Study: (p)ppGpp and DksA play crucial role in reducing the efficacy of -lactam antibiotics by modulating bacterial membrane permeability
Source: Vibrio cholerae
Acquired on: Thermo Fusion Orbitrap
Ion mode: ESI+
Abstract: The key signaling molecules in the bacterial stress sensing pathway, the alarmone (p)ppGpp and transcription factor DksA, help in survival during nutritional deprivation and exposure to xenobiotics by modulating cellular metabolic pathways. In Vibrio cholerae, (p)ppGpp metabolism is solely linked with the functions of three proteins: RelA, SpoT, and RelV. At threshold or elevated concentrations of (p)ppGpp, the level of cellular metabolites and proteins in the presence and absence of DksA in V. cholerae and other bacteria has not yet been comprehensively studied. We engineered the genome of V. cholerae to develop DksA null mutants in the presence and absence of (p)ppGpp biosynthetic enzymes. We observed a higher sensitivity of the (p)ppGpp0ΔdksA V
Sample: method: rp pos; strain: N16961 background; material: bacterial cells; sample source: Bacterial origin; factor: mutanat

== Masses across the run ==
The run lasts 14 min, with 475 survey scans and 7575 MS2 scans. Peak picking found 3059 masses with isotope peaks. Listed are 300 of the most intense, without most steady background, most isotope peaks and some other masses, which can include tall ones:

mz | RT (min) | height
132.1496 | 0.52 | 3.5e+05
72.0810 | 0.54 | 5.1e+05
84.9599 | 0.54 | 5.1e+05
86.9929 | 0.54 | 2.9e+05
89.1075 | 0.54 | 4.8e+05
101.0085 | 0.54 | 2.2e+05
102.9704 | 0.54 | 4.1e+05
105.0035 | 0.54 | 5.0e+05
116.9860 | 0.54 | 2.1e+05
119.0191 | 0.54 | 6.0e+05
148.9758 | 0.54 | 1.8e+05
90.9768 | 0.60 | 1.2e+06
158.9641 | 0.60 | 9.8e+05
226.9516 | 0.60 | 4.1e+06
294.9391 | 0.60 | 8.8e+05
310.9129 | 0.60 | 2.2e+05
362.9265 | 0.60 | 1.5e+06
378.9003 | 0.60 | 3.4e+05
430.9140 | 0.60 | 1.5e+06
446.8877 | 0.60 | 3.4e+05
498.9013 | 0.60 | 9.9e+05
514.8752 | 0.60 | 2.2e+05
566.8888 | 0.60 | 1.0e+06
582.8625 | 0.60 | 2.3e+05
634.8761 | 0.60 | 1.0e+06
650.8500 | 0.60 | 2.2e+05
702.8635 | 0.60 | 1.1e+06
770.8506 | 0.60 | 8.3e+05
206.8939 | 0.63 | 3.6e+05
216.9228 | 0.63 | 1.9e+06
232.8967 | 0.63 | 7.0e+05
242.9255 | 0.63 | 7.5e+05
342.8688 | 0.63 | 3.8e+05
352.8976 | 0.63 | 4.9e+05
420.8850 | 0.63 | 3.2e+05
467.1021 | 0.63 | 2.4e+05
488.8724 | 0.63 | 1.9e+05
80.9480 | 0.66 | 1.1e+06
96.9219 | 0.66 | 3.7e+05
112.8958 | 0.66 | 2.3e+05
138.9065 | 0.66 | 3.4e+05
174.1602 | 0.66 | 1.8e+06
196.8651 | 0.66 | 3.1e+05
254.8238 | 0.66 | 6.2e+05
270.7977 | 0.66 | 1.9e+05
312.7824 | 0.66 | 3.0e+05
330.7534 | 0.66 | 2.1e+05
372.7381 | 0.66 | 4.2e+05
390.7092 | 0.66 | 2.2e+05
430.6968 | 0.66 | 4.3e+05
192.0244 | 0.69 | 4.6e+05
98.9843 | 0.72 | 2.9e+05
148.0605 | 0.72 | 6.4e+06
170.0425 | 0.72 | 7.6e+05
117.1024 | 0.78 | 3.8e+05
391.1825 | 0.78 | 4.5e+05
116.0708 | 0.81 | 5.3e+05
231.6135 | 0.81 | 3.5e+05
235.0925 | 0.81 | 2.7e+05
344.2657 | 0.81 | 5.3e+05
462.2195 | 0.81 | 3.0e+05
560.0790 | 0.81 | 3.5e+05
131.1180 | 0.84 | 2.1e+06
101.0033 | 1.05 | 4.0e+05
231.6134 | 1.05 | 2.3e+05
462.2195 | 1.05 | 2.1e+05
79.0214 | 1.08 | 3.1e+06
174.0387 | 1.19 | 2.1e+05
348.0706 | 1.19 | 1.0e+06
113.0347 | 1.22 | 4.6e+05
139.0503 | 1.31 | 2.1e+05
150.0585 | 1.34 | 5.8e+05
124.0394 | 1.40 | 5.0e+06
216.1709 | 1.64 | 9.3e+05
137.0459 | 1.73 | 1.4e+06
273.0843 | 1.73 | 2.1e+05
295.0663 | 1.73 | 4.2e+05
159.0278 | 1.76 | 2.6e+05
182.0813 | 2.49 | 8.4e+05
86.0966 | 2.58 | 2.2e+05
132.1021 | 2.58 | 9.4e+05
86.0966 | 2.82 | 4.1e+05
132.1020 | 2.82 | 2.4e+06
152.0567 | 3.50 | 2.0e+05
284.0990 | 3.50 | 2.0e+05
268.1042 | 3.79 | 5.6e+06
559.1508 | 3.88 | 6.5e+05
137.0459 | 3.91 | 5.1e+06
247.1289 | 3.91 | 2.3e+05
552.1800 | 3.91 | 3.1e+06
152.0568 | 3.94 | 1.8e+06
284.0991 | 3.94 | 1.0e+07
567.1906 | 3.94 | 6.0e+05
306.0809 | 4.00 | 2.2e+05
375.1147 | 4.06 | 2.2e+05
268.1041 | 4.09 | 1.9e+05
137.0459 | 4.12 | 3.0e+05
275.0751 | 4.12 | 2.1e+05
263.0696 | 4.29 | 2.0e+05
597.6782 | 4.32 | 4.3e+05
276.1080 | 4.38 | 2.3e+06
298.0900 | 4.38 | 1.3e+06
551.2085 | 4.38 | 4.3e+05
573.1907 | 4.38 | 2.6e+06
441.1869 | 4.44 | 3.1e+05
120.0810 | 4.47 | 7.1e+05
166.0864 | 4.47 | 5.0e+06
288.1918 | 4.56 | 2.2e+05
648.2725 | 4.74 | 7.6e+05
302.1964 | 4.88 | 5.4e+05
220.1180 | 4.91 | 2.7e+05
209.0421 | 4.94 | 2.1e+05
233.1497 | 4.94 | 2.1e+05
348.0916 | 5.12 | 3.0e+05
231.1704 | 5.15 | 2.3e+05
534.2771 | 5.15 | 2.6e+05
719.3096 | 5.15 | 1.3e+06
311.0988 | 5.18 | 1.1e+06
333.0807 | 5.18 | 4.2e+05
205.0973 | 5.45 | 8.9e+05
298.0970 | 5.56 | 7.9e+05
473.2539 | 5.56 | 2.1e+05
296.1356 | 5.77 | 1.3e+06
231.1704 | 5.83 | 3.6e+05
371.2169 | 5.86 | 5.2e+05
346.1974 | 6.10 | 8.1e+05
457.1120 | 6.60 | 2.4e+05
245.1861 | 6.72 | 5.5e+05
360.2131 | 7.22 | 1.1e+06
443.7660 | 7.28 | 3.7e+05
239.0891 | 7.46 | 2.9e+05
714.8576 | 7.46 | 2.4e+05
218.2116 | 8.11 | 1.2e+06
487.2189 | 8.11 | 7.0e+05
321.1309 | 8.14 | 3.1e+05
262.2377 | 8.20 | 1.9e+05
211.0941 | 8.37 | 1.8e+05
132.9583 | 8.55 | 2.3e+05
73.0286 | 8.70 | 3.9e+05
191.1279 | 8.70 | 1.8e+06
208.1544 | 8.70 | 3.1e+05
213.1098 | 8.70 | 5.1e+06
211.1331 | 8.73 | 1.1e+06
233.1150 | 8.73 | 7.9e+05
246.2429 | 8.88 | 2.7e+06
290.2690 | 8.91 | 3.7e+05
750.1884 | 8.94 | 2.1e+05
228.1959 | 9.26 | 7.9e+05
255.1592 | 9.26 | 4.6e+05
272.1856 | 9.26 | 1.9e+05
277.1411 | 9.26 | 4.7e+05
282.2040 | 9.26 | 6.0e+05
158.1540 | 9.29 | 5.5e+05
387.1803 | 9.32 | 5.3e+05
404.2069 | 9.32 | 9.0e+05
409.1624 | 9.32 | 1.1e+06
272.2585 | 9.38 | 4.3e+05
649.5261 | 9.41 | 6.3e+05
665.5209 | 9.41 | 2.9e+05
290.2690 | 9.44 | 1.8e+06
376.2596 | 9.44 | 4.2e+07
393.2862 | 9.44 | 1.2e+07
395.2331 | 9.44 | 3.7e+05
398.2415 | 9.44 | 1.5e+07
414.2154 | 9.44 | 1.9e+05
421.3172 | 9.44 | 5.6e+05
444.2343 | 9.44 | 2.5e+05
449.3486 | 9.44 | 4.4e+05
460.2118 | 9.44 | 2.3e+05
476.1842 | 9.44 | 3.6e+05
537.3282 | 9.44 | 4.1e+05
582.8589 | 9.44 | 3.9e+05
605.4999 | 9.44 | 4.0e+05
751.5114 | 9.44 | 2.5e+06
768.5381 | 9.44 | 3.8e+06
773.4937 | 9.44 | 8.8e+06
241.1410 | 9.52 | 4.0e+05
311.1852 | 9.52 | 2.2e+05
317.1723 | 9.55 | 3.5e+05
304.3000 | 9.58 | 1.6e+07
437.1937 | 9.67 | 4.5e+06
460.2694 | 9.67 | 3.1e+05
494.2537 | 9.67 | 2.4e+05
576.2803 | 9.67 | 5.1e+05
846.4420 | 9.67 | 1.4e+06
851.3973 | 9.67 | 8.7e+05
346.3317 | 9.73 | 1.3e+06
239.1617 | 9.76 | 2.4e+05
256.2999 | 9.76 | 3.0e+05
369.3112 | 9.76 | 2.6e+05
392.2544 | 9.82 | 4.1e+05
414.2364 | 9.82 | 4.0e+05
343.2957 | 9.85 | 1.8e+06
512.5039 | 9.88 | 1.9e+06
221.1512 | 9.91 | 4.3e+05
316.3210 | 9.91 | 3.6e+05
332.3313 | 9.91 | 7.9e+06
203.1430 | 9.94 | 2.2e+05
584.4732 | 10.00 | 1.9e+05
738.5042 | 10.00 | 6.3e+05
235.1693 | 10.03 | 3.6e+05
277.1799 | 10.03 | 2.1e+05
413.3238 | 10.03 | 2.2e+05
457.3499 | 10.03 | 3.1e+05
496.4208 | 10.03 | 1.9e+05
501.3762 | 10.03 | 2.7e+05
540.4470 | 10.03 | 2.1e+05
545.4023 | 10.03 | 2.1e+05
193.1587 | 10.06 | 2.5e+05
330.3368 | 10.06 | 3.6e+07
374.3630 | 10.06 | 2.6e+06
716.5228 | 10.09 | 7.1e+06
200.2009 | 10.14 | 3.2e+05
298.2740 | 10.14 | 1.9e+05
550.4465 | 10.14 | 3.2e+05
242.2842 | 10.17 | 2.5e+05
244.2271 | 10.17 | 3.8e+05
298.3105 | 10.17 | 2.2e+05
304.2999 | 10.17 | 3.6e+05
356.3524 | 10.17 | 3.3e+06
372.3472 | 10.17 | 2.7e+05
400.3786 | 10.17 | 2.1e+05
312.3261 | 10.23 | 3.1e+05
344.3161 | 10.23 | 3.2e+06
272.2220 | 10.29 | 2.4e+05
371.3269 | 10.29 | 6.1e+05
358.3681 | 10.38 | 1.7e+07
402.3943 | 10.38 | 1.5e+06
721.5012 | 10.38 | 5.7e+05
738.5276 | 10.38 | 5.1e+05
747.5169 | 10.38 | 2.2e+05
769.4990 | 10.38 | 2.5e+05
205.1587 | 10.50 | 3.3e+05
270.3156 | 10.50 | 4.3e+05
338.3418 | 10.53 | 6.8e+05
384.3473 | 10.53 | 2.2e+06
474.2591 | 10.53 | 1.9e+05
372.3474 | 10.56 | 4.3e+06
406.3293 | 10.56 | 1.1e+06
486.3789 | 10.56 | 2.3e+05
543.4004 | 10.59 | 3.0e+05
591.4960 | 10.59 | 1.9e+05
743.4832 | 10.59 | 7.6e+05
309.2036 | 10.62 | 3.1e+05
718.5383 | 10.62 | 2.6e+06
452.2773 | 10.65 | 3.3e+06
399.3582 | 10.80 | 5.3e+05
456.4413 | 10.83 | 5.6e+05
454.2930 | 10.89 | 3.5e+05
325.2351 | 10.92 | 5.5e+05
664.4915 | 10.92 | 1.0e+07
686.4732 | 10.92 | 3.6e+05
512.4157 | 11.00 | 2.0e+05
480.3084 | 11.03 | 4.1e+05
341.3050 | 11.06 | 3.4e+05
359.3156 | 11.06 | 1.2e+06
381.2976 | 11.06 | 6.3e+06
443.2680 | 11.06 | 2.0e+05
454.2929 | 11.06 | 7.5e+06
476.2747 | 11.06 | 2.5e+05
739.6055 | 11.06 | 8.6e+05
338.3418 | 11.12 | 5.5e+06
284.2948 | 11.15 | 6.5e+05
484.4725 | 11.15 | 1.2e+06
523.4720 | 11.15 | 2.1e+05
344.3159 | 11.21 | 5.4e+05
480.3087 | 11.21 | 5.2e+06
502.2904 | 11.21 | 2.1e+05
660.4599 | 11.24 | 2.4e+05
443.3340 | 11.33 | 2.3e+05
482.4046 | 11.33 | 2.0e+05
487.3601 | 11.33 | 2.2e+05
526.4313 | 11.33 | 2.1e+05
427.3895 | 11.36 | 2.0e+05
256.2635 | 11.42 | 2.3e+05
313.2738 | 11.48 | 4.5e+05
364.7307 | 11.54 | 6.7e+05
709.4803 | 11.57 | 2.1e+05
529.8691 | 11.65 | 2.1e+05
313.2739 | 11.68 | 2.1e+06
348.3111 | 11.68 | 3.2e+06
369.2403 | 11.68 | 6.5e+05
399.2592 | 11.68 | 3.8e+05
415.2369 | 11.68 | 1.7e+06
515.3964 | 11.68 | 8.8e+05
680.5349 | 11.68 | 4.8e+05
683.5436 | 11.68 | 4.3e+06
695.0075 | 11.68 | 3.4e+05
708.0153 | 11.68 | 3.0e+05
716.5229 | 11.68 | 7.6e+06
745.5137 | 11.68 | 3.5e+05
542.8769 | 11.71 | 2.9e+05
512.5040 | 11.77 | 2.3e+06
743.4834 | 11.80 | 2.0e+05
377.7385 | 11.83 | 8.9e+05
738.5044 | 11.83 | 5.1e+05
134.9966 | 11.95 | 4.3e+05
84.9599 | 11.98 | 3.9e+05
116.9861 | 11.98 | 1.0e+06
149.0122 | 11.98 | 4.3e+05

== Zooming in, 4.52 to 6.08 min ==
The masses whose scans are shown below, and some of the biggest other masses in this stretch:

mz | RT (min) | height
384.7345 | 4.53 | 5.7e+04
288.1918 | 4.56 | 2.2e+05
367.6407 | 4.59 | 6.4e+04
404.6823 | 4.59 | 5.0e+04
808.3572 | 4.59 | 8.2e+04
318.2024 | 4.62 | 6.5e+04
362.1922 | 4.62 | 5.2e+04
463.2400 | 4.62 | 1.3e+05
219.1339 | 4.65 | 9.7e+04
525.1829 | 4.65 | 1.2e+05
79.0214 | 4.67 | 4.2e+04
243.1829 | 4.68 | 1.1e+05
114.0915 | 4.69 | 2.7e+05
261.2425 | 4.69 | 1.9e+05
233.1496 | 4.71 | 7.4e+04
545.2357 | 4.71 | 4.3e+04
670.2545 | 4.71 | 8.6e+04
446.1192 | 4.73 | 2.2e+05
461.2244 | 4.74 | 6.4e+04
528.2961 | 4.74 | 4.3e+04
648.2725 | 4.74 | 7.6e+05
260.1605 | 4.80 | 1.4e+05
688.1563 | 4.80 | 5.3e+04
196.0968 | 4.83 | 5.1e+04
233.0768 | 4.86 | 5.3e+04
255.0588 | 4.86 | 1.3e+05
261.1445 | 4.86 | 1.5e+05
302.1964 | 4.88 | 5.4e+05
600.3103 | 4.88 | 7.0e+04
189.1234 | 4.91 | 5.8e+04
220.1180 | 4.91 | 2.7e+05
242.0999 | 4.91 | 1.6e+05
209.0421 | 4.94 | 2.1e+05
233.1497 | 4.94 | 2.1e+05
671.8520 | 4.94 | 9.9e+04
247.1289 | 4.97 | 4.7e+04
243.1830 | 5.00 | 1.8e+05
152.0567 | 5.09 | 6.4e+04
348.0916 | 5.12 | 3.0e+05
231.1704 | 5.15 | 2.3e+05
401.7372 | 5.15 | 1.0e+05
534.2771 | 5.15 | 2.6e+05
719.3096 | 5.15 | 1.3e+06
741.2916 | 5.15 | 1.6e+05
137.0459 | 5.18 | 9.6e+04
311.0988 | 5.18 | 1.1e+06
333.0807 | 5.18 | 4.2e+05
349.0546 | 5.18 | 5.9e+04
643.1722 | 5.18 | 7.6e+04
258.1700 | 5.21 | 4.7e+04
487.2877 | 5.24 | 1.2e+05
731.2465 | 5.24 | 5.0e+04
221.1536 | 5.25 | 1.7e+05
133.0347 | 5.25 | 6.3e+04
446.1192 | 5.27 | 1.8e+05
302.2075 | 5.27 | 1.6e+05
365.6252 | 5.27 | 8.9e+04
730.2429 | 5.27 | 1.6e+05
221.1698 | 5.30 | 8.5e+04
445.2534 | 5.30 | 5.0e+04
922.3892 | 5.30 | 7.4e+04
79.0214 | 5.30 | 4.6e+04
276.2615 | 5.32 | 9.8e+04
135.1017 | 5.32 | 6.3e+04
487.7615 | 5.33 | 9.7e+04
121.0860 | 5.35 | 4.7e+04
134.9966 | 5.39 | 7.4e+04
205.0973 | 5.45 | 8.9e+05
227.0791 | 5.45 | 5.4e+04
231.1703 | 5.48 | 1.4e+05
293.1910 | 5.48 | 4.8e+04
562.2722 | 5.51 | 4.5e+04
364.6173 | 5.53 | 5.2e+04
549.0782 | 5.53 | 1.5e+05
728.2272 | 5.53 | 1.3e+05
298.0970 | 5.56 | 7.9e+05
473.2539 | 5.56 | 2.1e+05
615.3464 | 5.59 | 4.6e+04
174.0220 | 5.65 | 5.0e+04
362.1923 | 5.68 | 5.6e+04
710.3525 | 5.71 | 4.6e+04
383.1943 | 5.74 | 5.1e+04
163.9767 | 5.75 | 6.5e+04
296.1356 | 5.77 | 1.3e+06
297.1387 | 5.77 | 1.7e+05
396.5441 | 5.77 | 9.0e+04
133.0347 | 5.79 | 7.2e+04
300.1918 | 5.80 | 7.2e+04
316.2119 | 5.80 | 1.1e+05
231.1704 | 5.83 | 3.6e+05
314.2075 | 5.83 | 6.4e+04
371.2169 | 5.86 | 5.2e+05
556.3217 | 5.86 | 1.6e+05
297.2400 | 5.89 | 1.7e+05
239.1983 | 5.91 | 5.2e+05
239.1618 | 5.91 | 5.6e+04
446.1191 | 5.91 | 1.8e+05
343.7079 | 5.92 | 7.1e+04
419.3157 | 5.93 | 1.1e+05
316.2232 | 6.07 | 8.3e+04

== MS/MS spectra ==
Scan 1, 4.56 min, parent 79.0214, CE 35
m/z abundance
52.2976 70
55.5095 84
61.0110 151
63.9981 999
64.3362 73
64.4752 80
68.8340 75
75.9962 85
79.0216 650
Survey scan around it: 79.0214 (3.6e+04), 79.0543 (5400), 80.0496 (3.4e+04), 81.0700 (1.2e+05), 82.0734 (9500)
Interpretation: Tentatively Dimethyl sulfoxide, C[S+](C)[O-] or a related isomer (C2H6OS, [M+H]+). Confidence 0.52.
Structure candidates for C2H6OS [M+H]+, most likely first: Dimethyl sulfoxide, C[S+](C)[O-], p=47% | 2-Mercaptoethanol, OCCS, p=14% | 1-sulfanylethanol, CC(O)S, p=4% | other, p=35%
Annotated peaks: 61.0110 = C2H5S+ (loss of H2O) | 79.0216 = precursor

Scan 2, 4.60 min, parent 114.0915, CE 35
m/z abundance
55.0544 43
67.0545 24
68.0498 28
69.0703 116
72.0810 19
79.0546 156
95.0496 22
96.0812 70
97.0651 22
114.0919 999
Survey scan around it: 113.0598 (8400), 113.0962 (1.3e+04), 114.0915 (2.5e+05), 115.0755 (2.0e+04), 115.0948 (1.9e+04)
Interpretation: The ion is C6H12NO+. Confidence 1.00.
Annotated peaks: 55.0544 = C4H7+ (loss of C2H5NO) | 67.0545 = C5H7+ (loss of CH5NO) | 68.0498 = C4H6N+ (loss of C2H6O) | 69.0703 = C5H9+ (loss of CH3NO) | 72.0810 = C4H10N+ (loss of C2H2O) | 79.0546 = C6H7+ (loss of H2O + NH3) | 96.0812 = C6H10N+ (loss of H2O) | 97.0651 = C6H9O+ (loss of NH3) | 114.0919 = precursor

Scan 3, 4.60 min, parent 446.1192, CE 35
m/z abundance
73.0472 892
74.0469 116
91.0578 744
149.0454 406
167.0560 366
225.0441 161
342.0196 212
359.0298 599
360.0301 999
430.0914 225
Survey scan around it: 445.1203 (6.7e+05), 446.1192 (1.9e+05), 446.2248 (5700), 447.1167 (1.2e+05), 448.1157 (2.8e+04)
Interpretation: Reads as siloxane background ion. Confidence 0.95.

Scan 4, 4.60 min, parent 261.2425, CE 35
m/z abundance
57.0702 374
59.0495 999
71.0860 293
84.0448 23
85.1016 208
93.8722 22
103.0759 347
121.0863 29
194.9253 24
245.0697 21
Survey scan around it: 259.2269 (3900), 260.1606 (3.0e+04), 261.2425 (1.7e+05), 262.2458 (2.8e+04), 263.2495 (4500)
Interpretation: Likely formula C15H32O3 ([M+H]+, ion C15H33O3+). Confidence 0.97. Class: Organooxygen compounds.
Structure candidates for C15H32O3 [M+H]+, most likely first: 1-[2-(2-methoxyethoxy)ethoxy]decane, CCCCCCCCCCOCCOCCOC, p=45% | other, p=55%
Annotated peaks: 57.0702 = C4H9+ | 59.0495 = C3H7O+ | 71.0860 = C5H11+ | 85.1016 = C6H13+ | 103.0759 = C5H11O2+

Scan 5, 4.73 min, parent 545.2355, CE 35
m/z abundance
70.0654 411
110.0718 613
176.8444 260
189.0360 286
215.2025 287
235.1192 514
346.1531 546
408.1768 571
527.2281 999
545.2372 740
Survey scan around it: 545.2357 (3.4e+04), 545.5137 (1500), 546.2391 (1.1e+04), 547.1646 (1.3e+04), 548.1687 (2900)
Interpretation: Losses from the precursor: H2O to 527.2281. Low-mass fragments fit 110.0718 C5H8N3+, 70.0654 C4H8N+. Often a marker: 110.0718 (histidine immonium), 70.0654 (proline immonium); isomers are possible. Formula candidates: C25H33N6O8+, score 0.46.

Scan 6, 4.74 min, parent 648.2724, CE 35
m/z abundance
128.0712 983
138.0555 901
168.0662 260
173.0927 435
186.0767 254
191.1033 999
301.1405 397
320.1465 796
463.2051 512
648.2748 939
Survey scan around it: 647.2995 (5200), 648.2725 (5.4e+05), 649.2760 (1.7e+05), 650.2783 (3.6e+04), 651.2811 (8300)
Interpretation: Likely formula C26H41N5O14 ([M+H]+, ion C26H42N5O14+). Confidence 0.80.
Structure candidates, most likely first: CC(=O)NC1C2OCC(O2)C(O)C1OC(C)C(=O)NC(C)C(=O)NC(CCC(=O)NC(CCCC(N)C(=O)O)C(=O)O)C(=O)O as [M+H]+, p=21% | CC(=O)NC1C(O)OC(CO)C(O)C1OC(C)C(=O)NC(C)C(=O)NC(CCC(=O)NC(CCCC(N)C(=O)O)C(=O)O)C(=O)O as [M+H-H2O]+, p=13% | other, p=66%
Annotated peaks: 128.0712 = C6H10NO2+ | 138.0555 = C7H8NO2+ | 168.0662 = C8H10NO3+ | 173.0927 = C7H13N2O3+ | 186.0767 = C8H12NO4+ | 191.1033 = C7H15N2O4+ | 301.1405 = C13H21N2O6+ | 320.1465 = C12H22N3O7+ | 648.2748 = precursor

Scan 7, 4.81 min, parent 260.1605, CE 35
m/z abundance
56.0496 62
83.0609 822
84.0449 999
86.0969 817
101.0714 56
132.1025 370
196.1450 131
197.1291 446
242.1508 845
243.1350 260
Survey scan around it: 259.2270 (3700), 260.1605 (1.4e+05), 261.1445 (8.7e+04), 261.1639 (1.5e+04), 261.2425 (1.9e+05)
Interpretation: Likely formula C11H21N3O4 ([M+H]+, ion C11H22N3O4+). Confidence 0.97. Class: Carboxylic acids and derivatives.
Structure candidates for C11H21N3O4 [M+H]+, most likely first: Gln-Ile, CCC(C)C(NC(=O)C(N)CCC(N)=O)C(=O)O, p=10% | Gln-Leu, CC(C)CC(NC(=O)C(N)CCC(N)=O)C(=O)O, p=6% | other, p=84%
Annotated peaks: 56.0496 = C3H6N+ | 83.0609 = C4H7N2+ | 84.0449 = C4H6NO+ | 86.0969 = C5H12N+ | 101.0714 = C4H9N2O+ | 132.1025 = C6H14NO2+ | 196.1450 = C10H18N3O+ (loss of CH2O2 + H2O) | 197.1291 = C10H17N2O2+ (loss of CH5NO2) | 242.1508 = C11H20N3O3+ (loss of H2O) | 243.1350 = C11H19N2O4+ (loss of NH3)

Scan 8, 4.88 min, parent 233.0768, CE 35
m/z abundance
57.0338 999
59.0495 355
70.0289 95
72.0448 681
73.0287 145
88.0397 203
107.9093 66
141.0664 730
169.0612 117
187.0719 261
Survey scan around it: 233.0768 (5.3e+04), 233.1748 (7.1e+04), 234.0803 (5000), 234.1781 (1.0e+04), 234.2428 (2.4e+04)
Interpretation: [M+H]+ of C8H12N2O6; best candidate, uncertain: CC(NC(=O)C(=O)NC(C)C(=O)O)C(=O)O. Confidence 0.64. The spectrum may be mixed.
Structure candidates for C8H12N2O6 [M+H]+, most likely first: CC(NC(=O)C(=O)NC(C)C(=O)O)C(=O)O, p=64% | other, p=36%
Annotated peaks: 57.0338 = C3H5O+ | 59.0495 = C3H7O+ | 70.0289 = C3H4NO+ | 72.0448 = C3H6NO+ | 73.0287 = C3H5O2+ | 88.0397 = C3H6NO2+ | 141.0664 = C6H9N2O2+ (loss of C2H4O4) | 169.0612 = C7H9N2O3+ (loss of CH2O2 + H2O) | 187.0719 = C7H11N2O4+ (loss of CH2O2)

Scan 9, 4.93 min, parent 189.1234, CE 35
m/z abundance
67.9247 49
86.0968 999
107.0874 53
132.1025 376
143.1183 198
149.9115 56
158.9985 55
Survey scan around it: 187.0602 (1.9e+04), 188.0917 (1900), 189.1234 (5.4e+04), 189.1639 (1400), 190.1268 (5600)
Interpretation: Likely formula C8H16N2O3 ([M+H]+, ion C8H17N2O3+). Confidence 0.97. Class: Carboxylic acids and derivatives.
Structure candidates for C8H16N2O3 [M+H]+, most likely first: Gly-Ile, CCC(C)C(NC(=O)CN)C(=O)O, p=15% | Gly-Leu, CC(C)CC(NC(=O)CN)C(=O)O, p=12% | other, p=73%
Annotated peaks: 86.0968 = C5H12N+ | 132.1025 = C6H14NO2+ (loss of C2H3NO) | 143.1183 = C7H15N2O+ (loss of CH2O2)

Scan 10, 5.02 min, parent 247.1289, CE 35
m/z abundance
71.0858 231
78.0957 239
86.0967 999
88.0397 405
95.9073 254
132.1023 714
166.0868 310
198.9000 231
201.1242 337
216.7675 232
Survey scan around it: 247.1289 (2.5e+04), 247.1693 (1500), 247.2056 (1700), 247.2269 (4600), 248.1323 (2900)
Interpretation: The ion is C10H19N2O5+. Confidence 0.96. Class: Carboxylic acids and derivatives.
Annotated peaks: 71.0858 = C5H11+ | 86.0967 = C5H12N+ | 88.0397 = C3H6NO2+ | 132.1023 = C6H14NO2+ | 166.0868 = C9H12NO2+ | 201.1242 = C9H17N2O3+ (loss of CH2O2)

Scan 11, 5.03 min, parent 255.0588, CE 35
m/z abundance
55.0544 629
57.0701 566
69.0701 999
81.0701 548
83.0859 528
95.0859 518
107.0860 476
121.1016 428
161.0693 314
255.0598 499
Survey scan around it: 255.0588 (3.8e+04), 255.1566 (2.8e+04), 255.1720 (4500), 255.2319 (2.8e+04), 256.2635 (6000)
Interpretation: Elutes with scan 8, and the two masses fit one molecule, C8H12N2O6, as [M+H]+ there and [M+Na]+ here. The ion is then C8H12N2NaO6+.
Annotated peaks: 55.0544 = C4H7+ | 57.0701 = C4H9+ | 69.0701 = C5H9+ | 81.0701 = C6H9+ | 83.0859 = C6H11+ | 95.0859 = C7H11+ | 255.0598 = precursor

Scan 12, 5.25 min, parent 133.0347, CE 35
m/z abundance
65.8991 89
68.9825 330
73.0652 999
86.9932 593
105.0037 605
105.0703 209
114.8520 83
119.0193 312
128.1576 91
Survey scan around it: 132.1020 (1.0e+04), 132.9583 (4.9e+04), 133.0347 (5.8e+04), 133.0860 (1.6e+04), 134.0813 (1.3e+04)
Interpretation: Reads as magnesium adduct ion (MgC3H9O4+). Confidence 0.97. The spectrum may be mixed.

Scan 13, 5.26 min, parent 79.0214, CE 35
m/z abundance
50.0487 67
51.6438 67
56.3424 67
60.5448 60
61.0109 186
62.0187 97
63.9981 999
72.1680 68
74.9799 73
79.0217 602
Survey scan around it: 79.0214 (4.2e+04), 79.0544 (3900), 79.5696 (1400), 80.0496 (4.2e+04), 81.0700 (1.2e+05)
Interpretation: C2H6OS, seen as [M+H]+; assigned to Dimethyl sulfoxide, C[S+](C)[O-]. Confidence 0.90.
Structure candidates for C2H6OS [M+H]+, most likely first: Dimethyl sulfoxide, C[S+](C)[O-], p=90% | other, p=10%
Annotated peaks: 61.0109 = C2H5S+ (loss of H2O) | 79.0217 = precursor

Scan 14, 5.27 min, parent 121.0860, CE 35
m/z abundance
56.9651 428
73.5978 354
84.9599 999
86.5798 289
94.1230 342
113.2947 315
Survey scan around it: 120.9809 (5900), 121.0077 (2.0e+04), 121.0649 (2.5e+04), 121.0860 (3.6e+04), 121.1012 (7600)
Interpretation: Likely formula C5H12O3 ([M+H]+, ion C5H13O3+). Much of the strong signal is not assigned to this ion. The spectrum may be mixed.

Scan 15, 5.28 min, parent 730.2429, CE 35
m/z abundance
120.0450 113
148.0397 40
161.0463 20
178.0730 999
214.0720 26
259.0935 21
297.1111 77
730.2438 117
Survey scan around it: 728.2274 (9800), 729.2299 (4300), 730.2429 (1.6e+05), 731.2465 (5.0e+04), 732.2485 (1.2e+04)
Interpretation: Best ion formula, uncertain: C30H36N9O13+. Confidence 0.74. Class: Carboxylic acids and derivatives.
Annotated peaks: 120.0450 = C7H6NO+ | 148.0397 = C8H6NO2+ | 178.0730 = C7H8N5O+ | 297.1111 = C14H13N6O2+ | 730.2438 = precursor

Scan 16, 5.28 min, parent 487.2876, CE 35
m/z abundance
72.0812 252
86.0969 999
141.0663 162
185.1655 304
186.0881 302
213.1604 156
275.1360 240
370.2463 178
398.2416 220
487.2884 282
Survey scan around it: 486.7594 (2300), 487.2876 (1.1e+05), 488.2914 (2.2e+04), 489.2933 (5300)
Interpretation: Likely formula C21H38N6O7 ([M+H]+, ion C21H39N6O7+). Confidence 0.99. Class: Polypeptides.
Annotated peaks: 72.0812 = C4H10N+ | 86.0969 = C5H12N+ | 141.0663 = C6H9N2O2+ | 185.1655 = C10H21N2O+ | 186.0881 = C7H12N3O3+ | 213.1604 = C11H21N2O2+ | 275.1360 = C10H19N4O5+ | 370.2463 = C17H32N5O4+ | 398.2416 = C18H32N5O5+ (loss of C3H7NO2) | 487.2884 = precursor

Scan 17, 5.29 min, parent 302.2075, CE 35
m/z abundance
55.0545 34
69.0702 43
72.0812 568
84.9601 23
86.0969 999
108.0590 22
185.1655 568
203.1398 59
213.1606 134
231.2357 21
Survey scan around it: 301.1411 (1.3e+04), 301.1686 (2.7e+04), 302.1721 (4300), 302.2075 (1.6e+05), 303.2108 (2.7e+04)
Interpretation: Tentatively Ile-Val-Ala, CCC(C)C(N)C(=O)NC(C(=O)NC(C)C(=O)O)C(C)C or a related isomer (C14H27N3O4, [M+H]+). Confidence 0.51. Class: Polypeptides.
Structure candidates for C14H27N3O4 [M+H]+, most likely first: Ile-Val-Ala, CCC(C)C(N)C(=O)NC(C(=O)NC(C)C(=O)O)C(C)C, p=24% | Val-Ile-Ala, CCC(C)C(NC(=O)C(N)C(C)C)C(=O)NC(C)C(=O)O, p=4% | Leu-Val-Ala, CC(C)CC(N)C(=O)NC(C(=O)NC(C)C(=O)O)C(C)C, p=3% | other, p=69%
Annotated peaks: 69.0702 = C5H9+ | 72.0812 = C4H10N+ | 86.0969 = C5H12N+ | 185.1655 = C10H21N2O+ | 203.1398 = C9H19N2O3+ (loss of C5H9NO) | 213.1606 = C11H21N2O2+ (loss of C3H7NO2)

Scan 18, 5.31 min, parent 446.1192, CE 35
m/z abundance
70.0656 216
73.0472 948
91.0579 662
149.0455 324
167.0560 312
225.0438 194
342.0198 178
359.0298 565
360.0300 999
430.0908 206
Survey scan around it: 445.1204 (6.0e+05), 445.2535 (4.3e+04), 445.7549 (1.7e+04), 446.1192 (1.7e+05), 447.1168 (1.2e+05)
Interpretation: Reads as siloxane background ion. Confidence 0.95.

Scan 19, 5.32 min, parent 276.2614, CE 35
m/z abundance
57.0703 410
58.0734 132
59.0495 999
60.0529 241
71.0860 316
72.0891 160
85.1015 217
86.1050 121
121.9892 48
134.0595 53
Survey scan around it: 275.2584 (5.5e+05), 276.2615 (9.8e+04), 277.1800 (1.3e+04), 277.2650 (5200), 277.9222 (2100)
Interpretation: Likely formula C16H34O3 ([M+H]+, ion C16H35O3+). What was isolated is the M+1 isotope of that ion. Confidence 0.92.

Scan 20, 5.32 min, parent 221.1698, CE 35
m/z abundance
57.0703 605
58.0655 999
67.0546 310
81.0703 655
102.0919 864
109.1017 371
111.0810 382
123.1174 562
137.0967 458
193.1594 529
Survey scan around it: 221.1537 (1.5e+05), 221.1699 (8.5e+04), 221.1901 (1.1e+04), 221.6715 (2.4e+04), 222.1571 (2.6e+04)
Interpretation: Reads as multiply charged ion. Another ion of the same compound would help confirm this. Confidence 0.90. The spectrum may be mixed.

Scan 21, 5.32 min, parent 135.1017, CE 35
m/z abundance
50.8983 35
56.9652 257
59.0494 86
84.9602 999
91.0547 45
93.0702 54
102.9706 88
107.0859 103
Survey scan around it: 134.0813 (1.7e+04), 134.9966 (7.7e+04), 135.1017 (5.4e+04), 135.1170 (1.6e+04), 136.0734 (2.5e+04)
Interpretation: Best ion formula, uncertain: C6H15O3+. Much of the strong signal is not assigned to this ion. The spectrum may be mixed.

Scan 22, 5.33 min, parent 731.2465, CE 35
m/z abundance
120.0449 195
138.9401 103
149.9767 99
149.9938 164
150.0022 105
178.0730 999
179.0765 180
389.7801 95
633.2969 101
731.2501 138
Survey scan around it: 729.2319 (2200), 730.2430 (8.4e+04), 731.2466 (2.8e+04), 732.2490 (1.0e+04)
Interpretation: Best ion formula, uncertain: C30H36N9O13+. Confidence 0.73. Class: Carboxylic acids and derivatives. What was isolated is the M+1 isotope of that ion.

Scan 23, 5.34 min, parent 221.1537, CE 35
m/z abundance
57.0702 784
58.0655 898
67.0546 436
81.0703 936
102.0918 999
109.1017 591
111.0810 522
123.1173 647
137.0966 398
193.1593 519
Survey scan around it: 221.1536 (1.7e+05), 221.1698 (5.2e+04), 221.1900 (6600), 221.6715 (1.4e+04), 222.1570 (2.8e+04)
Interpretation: The ion at 111.0810 would be the monomer if this is a proton-bound dimer. Losses from the precursor: CO to 193.1593. Low-mass fragments fit 137.0966 C9H13O+, 123.1173 C9H15+, 111.0810 C7H11O+, 109.1017 C8H13+, 81.0703 C6H9+, 67.0546 C5H7+, 58.0655 C3H8N+, 57.0702 C4H9+.

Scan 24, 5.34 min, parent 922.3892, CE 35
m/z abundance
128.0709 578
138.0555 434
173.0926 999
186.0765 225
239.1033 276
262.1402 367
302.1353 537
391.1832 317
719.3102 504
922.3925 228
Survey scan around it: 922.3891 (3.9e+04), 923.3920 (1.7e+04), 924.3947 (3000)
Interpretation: [M+H]+ of C37H59N7O20; probably (NAG)(anNAM)-AemA, CC(=O)NC1C(OC2C3COC(O3)C(NC(C)=O)C2OC(C)C(=O)NC(C)C(=O)NC(CCC(=O)NC(CCCC(N)C(=O)O)C(=O)NC(C)C(=O)O)C(=O)O)OC(CO)C(O)C1O or a near isomer. Confidence 0.86. Class: Carboxylic acids and derivatives.
Structure candidates for C37H59N7O20 [M+H]+, most likely first: (NAG)(anNAM)-AemA, CC(=O)NC1C(OC2C3COC(O3)C(NC(C)=O)C2OC(C)C(=O)NC(C)C(=O)NC(CCC(=O)NC(CCCC(N)C(=O)O)C(=O)NC(C)C(=O)O)C(=O)O)OC(CO)C(O)C1O, p=23% | CC(=O)NC1C(OC2C3COC(O3)C(NC(C)=O)C2OC(C)C(=O)NC(C)C(=O)NC(CCC(=O)O)C(=O)NC(CCCC(N)C(=O)O)C(=O)NC(C)C(=O)O)OC(CO)C(O)C1O, p=4% | other, p=73%
Annotated peaks: 128.0709 = C6H10NO2+ | 138.0555 = C7H8NO2+ | 173.0926 = C7H13N2O3+ | 186.0765 = C8H12NO4+ | 239.1033 = C11H15N2O4+ | 262.1402 = C10H20N3O5+ | 302.1353 = C12H20N3O6+ | 719.3102 = C28H51N2O19+ | 922.3925 = precursor

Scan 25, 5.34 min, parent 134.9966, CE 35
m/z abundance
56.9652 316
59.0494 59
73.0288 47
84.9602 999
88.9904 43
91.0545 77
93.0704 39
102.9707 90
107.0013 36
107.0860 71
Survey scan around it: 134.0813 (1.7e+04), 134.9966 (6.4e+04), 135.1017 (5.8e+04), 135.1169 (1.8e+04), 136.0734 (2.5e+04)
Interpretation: Reads as calcium adduct ion (CaC2H7O4+). Confidence 0.78. The spectrum may be mixed.

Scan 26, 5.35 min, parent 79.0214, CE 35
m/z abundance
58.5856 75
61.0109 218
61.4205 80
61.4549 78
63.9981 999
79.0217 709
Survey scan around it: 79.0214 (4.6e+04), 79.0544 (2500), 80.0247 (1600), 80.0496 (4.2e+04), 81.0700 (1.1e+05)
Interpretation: C2H6OS, seen as [M+H]+; assigned to Dimethyl sulfoxide, C[S+](C)[O-]. Confidence 0.90.
Structure candidates for C2H6OS [M+H]+, most likely first: Dimethyl sulfoxide, C[S+](C)[O-], p=90% | other, p=10%
Annotated peaks: 61.0109 = C2H5S+ (loss of H2O) | 79.0217 = precursor

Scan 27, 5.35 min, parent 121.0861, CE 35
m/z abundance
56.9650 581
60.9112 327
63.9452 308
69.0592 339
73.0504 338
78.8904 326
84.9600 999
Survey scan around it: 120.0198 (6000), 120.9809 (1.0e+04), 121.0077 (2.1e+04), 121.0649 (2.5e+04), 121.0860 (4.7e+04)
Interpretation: Likely formula C5H12O3 ([M+H]+, ion C5H13O3+). Much of the strong signal is not assigned to this ion. The spectrum may be mixed.

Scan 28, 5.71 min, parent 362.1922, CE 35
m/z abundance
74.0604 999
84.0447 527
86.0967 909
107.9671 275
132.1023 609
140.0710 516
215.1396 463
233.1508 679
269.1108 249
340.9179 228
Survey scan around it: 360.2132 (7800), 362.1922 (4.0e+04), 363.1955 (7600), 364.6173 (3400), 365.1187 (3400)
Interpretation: Likely formula C15H27N3O7 ([M+H]+, ion C15H28N3O7+). Confidence 0.95. Class: Carboxylic acids and derivatives.
Annotated peaks: 74.0604 = C3H8NO+ | 84.0447 = C4H6NO+ | 86.0967 = C5H12N+ | 132.1023 = C6H14NO2+ | 140.0710 = C7H10NO2+ | 215.1396 = C10H19N2O3+ | 233.1508 = C10H21N2O4+

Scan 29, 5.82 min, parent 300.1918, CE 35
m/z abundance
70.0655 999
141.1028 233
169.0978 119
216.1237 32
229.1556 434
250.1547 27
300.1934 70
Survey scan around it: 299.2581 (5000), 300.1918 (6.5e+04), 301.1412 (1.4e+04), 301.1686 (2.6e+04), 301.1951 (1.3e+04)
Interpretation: Likely formula C14H25N3O4 ([M+H]+, ion C14H26N3O4+). Confidence 0.98.
Structure candidates for C14H25N3O4 [M+H]+, most likely first: Ala-Pro-Ile, CCC(C)C(NC(=O)C1CCCN1C(=O)C(C)N)C(=O)O, p=48% | Ala-Pro-Leu, CC(C)CC(NC(=O)C1CCCN1C(=O)C(C)N)C(=O)O, p=12% | other, p=40%
Annotated peaks: 70.0655 = C4H8N+ | 141.1028 = C7H13N2O+ | 169.0978 = C8H13N2O2+ | 229.1556 = C11H21N2O3+ (loss of C3H5NO) | 300.1934 = precursor

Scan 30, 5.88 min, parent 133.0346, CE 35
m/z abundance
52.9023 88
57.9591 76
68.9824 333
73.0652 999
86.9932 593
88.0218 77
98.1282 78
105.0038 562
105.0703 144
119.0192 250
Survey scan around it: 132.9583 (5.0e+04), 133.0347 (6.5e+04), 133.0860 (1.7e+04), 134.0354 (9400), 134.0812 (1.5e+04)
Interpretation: Reads as magnesium adduct ion (MgC3H9O4+). Confidence 0.97. The spectrum may be mixed.

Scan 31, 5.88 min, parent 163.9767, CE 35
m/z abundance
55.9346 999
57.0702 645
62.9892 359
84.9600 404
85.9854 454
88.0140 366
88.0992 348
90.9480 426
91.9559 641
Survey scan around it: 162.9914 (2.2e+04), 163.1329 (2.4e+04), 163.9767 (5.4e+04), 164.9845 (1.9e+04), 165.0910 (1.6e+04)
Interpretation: Reads as inorganic or metal-containing ion. Confidence 0.80.

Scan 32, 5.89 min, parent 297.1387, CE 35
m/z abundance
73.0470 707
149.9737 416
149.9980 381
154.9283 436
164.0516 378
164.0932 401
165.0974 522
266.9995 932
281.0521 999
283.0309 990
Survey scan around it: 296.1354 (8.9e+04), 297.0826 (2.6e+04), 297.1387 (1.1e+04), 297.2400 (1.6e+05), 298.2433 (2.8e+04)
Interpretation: Reads as siloxane background ion. Confidence 0.95. The spectrum may be mixed.

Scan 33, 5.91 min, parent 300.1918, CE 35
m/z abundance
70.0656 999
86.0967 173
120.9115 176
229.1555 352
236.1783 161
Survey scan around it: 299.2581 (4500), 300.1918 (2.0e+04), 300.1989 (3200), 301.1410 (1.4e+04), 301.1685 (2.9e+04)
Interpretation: Likely formula C14H25N3O4 ([M+H]+, ion C14H26N3O4+). A better scan would help confirm this. Confidence 0.93.
Structure candidates for C14H25N3O4 [M+H]+, most likely first: Ala-Pro-Ile, CCC(C)C(NC(=O)C1CCCN1C(=O)C(C)N)C(=O)O, p=43% | Ala-Pro-Leu, CC(C)CC(NC(=O)C1CCCN1C(=O)C(C)N)C(=O)O, p=10% | other, p=47%
Annotated peaks: 70.0656 = C4H8N+ | 86.0967 = C5H12N+ | 229.1555 = C11H21N2O3+ (loss of C3H5NO)

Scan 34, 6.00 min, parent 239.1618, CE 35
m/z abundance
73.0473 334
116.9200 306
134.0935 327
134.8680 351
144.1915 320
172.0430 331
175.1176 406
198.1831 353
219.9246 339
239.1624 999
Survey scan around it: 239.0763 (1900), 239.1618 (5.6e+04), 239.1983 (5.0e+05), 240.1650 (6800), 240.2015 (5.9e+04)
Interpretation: Reads as siloxane background ion. A better scan would help confirm this. Confidence 0.93. The spectrum may be mixed.

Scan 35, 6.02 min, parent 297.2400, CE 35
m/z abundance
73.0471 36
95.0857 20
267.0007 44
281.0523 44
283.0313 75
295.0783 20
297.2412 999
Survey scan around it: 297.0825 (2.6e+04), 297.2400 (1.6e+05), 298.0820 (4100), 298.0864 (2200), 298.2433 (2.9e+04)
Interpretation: The ion is C16H34NaO3+. Another ion of the same compound would help confirm this.

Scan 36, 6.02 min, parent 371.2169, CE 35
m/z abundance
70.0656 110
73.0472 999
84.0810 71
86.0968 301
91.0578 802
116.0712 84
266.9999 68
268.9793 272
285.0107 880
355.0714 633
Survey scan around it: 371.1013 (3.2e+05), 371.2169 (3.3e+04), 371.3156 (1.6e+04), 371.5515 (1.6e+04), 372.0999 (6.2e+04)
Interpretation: Reads as siloxane background ion. Confidence 0.95. The spectrum may be mixed.

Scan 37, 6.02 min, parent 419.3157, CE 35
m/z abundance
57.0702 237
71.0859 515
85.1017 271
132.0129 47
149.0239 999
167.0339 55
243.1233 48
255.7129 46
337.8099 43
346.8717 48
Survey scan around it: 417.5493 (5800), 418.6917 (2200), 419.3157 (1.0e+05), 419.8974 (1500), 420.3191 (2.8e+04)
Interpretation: Formula candidates: C26H43O4+, score 0.88. If right, neutral C26H42O4, [M+H]+. Under C26H43O4+: assigned product ions: 167.0339 C8H7O4+, 149.0239 C8H5O3+, 85.1017 C6H13+, 71.0859 C5H11+, 57.0702 C4H9+. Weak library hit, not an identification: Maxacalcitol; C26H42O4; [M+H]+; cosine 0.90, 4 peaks.

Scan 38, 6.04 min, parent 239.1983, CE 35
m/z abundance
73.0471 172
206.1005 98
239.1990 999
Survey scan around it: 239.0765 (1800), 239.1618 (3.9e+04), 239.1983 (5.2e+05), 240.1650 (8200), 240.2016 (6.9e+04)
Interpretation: Reads as siloxane background ion. A better scan would help confirm this. Confidence 0.93.

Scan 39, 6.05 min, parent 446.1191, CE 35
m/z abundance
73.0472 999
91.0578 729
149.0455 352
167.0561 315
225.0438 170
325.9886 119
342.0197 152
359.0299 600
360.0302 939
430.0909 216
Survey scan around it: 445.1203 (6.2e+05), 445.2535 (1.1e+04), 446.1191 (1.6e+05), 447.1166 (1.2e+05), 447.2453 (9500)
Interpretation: Reads as siloxane background ion. Confidence 0.95.

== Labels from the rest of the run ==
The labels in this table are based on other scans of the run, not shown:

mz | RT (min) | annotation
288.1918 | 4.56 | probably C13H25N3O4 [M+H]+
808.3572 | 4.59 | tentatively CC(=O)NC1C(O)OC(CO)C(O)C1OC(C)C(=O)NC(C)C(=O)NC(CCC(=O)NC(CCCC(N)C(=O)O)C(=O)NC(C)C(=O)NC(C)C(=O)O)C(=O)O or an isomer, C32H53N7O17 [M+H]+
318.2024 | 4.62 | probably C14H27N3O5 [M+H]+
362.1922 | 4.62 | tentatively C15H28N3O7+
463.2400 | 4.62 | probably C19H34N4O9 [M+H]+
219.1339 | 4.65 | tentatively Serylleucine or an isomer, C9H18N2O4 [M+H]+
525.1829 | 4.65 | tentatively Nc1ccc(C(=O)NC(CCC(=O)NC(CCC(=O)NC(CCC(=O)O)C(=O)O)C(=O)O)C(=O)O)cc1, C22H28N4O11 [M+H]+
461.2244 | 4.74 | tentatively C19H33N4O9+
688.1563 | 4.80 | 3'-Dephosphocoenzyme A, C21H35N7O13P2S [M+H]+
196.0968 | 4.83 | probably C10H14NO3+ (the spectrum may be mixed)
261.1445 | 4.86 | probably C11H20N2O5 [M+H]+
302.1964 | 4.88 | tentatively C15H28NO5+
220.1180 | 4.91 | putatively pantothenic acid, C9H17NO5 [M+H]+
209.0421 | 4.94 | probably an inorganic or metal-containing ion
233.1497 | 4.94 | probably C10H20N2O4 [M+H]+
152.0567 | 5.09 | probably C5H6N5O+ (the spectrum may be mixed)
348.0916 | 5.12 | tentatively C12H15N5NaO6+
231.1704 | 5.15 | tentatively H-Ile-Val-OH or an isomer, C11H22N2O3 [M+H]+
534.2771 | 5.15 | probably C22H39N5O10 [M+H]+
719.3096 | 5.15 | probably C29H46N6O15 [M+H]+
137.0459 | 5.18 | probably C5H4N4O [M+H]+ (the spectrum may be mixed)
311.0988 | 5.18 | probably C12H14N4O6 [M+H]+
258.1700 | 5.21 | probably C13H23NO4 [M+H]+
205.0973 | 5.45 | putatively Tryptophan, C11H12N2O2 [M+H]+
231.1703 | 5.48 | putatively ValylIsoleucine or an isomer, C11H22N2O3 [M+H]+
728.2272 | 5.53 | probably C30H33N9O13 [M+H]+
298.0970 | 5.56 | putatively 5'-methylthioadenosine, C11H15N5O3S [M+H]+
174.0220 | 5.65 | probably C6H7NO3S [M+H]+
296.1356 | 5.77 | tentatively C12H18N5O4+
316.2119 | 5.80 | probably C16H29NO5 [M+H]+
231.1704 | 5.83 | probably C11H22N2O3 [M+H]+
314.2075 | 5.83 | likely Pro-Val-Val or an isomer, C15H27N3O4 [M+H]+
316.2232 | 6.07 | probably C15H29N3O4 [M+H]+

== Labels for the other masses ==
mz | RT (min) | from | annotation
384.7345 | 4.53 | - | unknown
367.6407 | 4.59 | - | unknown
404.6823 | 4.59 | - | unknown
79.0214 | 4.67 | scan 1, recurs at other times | tentatively Dimethyl sulfoxide or an isomer, C2H6OS [M+H]+, usually a lab contaminant (perhaps background, or a peak's tail)
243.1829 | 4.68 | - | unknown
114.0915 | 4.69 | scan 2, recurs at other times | C6H12NO+ (perhaps background, or a peak's tail)
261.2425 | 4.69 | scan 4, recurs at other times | probably C15H32O3 [M+H]+ (perhaps background, or a peak's tail)
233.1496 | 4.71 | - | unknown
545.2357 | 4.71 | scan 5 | unknown
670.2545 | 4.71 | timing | probably [M+Na]+ of the molecule that gives 648.2725 (C26H41N5O14)
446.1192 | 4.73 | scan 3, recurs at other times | probably a siloxane background ion (perhaps background, or a peak's tail)
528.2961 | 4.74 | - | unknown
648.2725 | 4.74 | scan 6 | probably C26H41N5O14 [M+H]+
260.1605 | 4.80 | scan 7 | probably C11H21N3O4 [M+H]+
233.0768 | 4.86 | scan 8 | tentatively CC(NC(=O)C(=O)NC(C)C(=O)O)C(=O)O, C8H12N2O6 [M+H]+ (the spectrum may be mixed)
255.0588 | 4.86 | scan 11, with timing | probably [M+Na]+ of the molecule that gives 233.0768 (tentatively CC(NC(=O)C(=O)NC(C)C(=O)O)C(=O)O)
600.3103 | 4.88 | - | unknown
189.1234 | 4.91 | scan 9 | probably C8H16N2O3 [M+H]+
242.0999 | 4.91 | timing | probably [M+Na]+ of the molecule that gives 220.1180 (putatively pantothenic acid)
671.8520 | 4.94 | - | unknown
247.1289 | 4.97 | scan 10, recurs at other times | C10H19N2O5+ (perhaps background, or a peak's tail)
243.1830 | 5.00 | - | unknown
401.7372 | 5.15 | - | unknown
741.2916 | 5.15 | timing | probably [M+Na]+ of the molecule that gives 719.3096 (C29H46N6O15)
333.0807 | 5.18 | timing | probably [M+Na]+ of the molecule that gives 311.0988 (C12H14N4O6)
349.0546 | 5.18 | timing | probably [M+K]+ of the molecule that gives 311.0988 (C12H14N4O6)
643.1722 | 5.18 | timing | probably [2M+Na]+ of the molecule that gives 311.0988 (C12H14N4O6)
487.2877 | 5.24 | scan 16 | probably C21H38N6O7 [M+H]+
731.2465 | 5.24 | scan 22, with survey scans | probably an isotope peak of 730.2429
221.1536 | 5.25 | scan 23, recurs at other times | unknown (perhaps background, or a peak's tail)
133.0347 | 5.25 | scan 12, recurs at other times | probably a magnesium adduct ion (perhaps background, or a peak's tail)
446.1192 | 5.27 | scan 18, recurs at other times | probably a siloxane background ion (perhaps background, or a peak's tail)
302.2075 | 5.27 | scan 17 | tentatively Ile-Val-Ala or an isomer, C14H27N3O4 [M+H]+
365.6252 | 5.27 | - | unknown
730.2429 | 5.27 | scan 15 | tentatively C30H36N9O13+
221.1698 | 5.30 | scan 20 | probably a multiply charged ion
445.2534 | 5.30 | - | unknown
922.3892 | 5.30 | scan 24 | likely (NAG)(anNAM)-AemA or an isomer, C37H59N7O20 [M+H]+
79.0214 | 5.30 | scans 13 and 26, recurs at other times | Dimethyl sulfoxide, C2H6OS [M+H]+, usually a lab contaminant (perhaps background, or a peak's tail)
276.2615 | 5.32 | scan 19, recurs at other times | perhaps an isotope peak of C16H35O3+ (perhaps background, or a peak's tail)
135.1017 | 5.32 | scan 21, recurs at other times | tentatively C6H15O3+ (the spectrum may be mixed) (perhaps background, or a peak's tail)
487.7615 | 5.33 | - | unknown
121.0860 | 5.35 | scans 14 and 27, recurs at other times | probably C5H12O3 [M+H]+ (the spectrum may be mixed) (perhaps background, or a peak's tail)
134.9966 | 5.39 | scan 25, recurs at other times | probably a calcium adduct ion (perhaps background, or a peak's tail)
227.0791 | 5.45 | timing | probably [M+Na]+ of the molecule that gives 205.0973 (putatively Tryptophan)
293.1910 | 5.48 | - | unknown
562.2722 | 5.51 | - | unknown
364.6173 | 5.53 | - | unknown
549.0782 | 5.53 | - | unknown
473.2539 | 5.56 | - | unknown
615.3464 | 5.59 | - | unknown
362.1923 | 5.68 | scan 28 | probably C15H27N3O7 [M+H]+
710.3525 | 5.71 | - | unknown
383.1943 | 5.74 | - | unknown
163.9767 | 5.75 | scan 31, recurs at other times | probably an inorganic or metal-containing ion (perhaps background, or a peak's tail)
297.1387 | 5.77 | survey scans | probably an isotope peak of 296.1356
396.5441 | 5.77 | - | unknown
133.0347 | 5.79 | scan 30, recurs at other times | probably a magnesium adduct ion (perhaps background, or a peak's tail)
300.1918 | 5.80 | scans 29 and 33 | probably C14H25N3O4 [M+H]+
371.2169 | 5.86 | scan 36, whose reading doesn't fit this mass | unknown
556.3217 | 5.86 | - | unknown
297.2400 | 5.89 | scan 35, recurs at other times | probably C16H34NaO3+ (perhaps background, or a peak's tail)
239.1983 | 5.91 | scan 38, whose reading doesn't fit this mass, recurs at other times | unknown (perhaps background, or a peak's tail)
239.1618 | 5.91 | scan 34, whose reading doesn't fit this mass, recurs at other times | unknown (perhaps background, or a peak's tail)
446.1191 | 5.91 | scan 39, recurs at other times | probably a siloxane background ion (perhaps background, or a peak's tail)
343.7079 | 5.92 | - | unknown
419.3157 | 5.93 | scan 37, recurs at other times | unknown (perhaps background, or a peak's tail)

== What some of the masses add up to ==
- At 4.74 min, 2 masses probably come from one molecule, C26H41N5O14: 648.2725 [M+H]+ and 670.2545 [M+Na]+.
- At 4.86 min, 2 masses probably come from one molecule, tentatively CC(NC(=O)C(=O)NC(C)C(=O)O)C(=O)O (C8H12N2O6): 233.0768 [M+H]+ and 255.0588 [M+Na]+.
- At 4.91 min, 2 masses probably come from one molecule, putatively pantothenic acid (C9H17NO5): 220.1180 [M+H]+ and 242.0999 [M+Na]+.
- At 5.15 min, 2 masses probably come from one molecule, C29H46N6O15: 719.3096 [M+H]+ and 741.2916 [M+Na]+.
- At 5.18 min, 4 masses probably come from one molecule, C12H14N4O6: 311.0988 [M+H]+, 333.0807 [M+Na]+, 349.0546 [M+K]+ and 643.1722 [2M+Na]+.
- At 5.45 min, 2 masses probably come from one molecule, putatively Tryptophan (C11H12N2O2): 205.0973 [M+H]+ and 227.0791 [M+Na]+.